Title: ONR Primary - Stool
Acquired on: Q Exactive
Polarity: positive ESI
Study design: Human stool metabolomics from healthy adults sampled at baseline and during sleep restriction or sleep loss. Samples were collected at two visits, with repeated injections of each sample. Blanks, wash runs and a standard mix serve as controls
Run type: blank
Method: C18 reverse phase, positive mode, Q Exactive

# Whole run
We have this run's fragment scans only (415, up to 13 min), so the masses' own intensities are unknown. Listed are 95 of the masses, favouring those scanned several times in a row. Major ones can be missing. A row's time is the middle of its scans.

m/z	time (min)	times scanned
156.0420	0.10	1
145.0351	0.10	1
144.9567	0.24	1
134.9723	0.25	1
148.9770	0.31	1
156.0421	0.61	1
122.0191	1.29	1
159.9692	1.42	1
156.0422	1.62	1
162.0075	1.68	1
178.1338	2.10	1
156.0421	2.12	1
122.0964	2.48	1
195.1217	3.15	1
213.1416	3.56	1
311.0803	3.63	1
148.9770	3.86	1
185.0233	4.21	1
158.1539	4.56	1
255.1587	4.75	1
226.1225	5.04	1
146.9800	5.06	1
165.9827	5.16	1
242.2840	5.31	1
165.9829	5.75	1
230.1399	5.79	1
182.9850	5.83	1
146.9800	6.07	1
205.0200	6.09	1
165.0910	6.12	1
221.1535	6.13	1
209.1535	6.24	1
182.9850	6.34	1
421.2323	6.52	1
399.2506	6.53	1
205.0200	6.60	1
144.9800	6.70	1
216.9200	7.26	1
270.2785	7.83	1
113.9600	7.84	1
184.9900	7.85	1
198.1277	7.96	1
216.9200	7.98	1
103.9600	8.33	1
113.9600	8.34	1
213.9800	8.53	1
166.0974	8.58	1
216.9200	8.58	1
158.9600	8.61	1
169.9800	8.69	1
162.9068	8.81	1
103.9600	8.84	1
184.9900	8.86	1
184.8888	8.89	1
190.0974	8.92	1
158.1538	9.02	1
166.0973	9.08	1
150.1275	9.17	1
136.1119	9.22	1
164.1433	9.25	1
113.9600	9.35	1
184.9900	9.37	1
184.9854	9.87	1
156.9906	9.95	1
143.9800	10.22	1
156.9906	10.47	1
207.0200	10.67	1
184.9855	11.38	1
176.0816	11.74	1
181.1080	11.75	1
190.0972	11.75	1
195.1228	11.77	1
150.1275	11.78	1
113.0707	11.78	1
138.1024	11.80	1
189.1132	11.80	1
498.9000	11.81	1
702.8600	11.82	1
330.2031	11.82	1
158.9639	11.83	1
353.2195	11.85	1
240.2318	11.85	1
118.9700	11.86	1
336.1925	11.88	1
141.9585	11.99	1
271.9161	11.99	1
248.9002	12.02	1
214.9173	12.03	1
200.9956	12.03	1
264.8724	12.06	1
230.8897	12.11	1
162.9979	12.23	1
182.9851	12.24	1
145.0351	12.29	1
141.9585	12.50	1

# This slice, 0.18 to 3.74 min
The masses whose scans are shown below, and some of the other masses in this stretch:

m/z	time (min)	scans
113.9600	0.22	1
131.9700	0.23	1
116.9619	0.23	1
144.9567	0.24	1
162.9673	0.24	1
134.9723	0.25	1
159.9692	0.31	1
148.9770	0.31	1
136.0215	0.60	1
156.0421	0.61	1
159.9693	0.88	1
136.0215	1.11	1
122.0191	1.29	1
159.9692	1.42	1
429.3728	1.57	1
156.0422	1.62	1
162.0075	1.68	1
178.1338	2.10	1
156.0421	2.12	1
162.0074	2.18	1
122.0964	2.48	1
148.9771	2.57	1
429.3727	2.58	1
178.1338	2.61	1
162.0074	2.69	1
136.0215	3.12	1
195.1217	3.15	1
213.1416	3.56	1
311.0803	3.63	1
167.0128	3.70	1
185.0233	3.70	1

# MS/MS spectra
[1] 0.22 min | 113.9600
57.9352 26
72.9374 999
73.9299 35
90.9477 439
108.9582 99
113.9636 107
Reads as inorganic or metal-containing ion. Confidence 0.80.

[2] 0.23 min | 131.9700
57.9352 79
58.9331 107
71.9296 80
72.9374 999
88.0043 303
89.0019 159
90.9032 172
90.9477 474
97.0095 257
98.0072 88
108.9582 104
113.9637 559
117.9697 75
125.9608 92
Reads as inorganic or metal-containing ion. Confidence 0.80.

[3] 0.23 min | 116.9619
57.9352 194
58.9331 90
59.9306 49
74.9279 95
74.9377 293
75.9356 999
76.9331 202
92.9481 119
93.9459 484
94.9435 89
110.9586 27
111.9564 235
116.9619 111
Reads as inorganic or metal-containing ion. Confidence 0.80.

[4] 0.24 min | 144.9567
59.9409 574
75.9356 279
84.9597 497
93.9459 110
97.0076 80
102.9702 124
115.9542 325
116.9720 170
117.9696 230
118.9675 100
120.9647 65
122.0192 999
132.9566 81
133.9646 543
Reads as inorganic or metal-containing ion. Confidence 0.80.

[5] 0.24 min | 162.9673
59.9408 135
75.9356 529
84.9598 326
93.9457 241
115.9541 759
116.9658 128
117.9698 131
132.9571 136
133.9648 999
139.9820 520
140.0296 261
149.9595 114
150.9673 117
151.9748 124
Reads as inorganic or metal-containing ion. Confidence 0.80.

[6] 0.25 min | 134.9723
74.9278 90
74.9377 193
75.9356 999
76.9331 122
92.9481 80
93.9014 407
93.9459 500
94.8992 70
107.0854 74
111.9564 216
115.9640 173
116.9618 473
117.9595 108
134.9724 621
Reads as inorganic or metal-containing ion. Confidence 0.80.

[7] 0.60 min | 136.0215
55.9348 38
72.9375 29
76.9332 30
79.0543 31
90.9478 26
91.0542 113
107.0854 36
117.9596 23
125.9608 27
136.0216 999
Reads as inorganic or metal-containing ion. Confidence 0.80.

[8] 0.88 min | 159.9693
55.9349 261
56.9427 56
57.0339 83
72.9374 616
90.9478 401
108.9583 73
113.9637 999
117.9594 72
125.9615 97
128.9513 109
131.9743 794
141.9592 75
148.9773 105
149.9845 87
Reads as inorganic or metal-containing ion. Confidence 0.80.

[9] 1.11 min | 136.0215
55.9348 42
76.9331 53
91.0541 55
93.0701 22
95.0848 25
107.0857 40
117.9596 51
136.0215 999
Reads as inorganic or metal-containing ion. Confidence 0.80.

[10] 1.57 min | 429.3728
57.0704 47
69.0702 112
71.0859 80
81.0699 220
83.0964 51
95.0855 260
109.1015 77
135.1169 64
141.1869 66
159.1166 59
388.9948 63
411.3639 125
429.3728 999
Ion C29H49O2+, likely [M+H]+ of C29H48O2; structure open. Confidence 0.71. Likely class: Steroids and steroid derivatives.
Possible structures for C29H48O2 [M+H]+ (probability):
  CCC(CCC(C)C1CCC2C3C(=O)C=C4CC(O)CCC4(C)C3CCC12C)C(C)C (0.27)
  Stigmastane-3,6-dione, CCC(CCC(C)C1CCC2C3CC(=O)C4CC(=O)CCC4(C)C3CCC12C)C(C)C (0.22)
  CC(=O)C1CC2(C)C(CCC3C2CCC2(C)C(C(C)CCCC(C)C)CCC32)CC1=O (0.07)
  CC(=O)C1CC2CCC3C(CCC4(C)C(C(C)CCCC(C)C)CCC34)C2(C)CC1=O (0.05)
  CC(C)CCCC(C)C1CCC2C3CC(=O)C4=CC(CCO)CCC4(C)C3CCC12C (0.04)
  not listed (0.35)
Fragment ions:
  m/z 57.0704 C4H9+
  m/z 69.0702 C5H9+
  m/z 71.0859 C5H11+
  m/z 81.0699 C6H9+
  m/z 95.0855 C7H11+
  m/z 109.1015 C8H13+
  m/z 135.1169 C10H15+
  m/z 159.1166 C12H15+
  m/z 429.3728 precursor

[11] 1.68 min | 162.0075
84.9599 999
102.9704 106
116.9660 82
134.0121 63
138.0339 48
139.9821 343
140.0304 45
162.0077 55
Reads as inorganic or metal-containing ion. Confidence 0.80.

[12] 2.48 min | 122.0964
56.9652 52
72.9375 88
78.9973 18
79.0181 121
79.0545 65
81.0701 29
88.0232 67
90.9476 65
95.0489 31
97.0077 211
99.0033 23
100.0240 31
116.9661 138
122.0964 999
The ion is C8H12N+. This scan alone may not settle the call.

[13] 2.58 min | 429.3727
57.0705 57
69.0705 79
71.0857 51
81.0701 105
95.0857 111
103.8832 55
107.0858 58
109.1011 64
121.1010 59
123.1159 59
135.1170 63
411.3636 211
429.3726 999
Ion formula probably C29H49O2+. This spectrum alone may not be enough to confirm it. Confidence 0.65.
Fragment ions:
  m/z 57.0705 C4H9+
  m/z 69.0705 C5H9+
  m/z 71.0857 C5H11+
  m/z 81.0701 C6H9+
  m/z 95.0857 C7H11+
  m/z 107.0858 C8H11+
  m/z 109.1011 C8H13+
  m/z 121.1010 C9H13+
  m/z 123.1159 C9H15+
  m/z 135.1170 C10H15+
  m/z 411.3636 C29H47O+ (H2O lost)
  m/z 429.3726 precursor

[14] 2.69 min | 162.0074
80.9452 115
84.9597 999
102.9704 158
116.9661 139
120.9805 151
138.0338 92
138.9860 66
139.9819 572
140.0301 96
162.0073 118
Reads as inorganic or metal-containing ion. Confidence 0.80.

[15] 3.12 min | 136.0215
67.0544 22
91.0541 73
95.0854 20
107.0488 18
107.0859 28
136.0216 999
Ion formula probably C7H6NS+.

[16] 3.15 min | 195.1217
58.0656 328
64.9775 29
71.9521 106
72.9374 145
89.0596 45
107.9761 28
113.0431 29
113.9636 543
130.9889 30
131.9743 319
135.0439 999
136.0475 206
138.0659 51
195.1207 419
Not annotated.

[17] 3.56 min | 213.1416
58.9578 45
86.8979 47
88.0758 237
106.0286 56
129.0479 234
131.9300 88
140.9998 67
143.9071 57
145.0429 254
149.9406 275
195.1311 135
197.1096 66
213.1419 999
Mass differences fit H2O to 195.1311.

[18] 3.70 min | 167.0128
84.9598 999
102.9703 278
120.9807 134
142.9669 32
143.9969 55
Reads as inorganic or metal-containing ion. Confidence 0.80.

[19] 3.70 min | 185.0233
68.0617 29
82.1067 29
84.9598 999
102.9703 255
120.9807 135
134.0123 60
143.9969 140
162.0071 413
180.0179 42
Reads as calcium adduct ion (CaC5H9N2O3+). Confidence 0.93.

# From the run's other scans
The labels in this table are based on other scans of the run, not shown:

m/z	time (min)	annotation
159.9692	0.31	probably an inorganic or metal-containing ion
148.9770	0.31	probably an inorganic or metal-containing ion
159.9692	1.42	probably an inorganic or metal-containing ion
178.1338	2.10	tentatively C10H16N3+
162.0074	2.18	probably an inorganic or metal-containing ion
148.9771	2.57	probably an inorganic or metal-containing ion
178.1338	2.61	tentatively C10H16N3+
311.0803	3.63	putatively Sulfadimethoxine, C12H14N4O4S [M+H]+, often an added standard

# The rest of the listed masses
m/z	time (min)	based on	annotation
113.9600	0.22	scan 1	probably an inorganic or metal-containing ion
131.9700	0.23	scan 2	probably an inorganic or metal-containing ion
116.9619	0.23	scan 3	probably an inorganic or metal-containing ion
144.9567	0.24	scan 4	probably an inorganic or metal-containing ion
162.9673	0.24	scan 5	probably an inorganic or metal-containing ion
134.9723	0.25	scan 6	probably an inorganic or metal-containing ion
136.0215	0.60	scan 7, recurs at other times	probably an inorganic or metal-containing ion (perhaps background, or a peak's tail)
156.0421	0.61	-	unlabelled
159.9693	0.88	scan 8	probably an inorganic or metal-containing ion
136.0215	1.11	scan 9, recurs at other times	probably an inorganic or metal-containing ion (perhaps background, or a peak's tail)
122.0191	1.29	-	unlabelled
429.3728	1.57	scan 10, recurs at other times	probably C29H48O2 [M+H]+ (perhaps background, or a peak's tail)
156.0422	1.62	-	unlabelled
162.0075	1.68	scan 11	probably an inorganic or metal-containing ion
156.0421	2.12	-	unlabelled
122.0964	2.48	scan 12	probably C8H12N+
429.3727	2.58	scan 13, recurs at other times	tentatively C29H49O2+ (perhaps background, or a peak's tail)
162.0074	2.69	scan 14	probably an inorganic or metal-containing ion
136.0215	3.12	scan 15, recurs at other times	tentatively C7H6NS+ (perhaps background, or a peak's tail)
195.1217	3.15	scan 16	unlabelled
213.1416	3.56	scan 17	unlabelled
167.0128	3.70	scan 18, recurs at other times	probably an inorganic or metal-containing ion (perhaps background, or a peak's tail)
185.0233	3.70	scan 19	probably a calcium adduct ion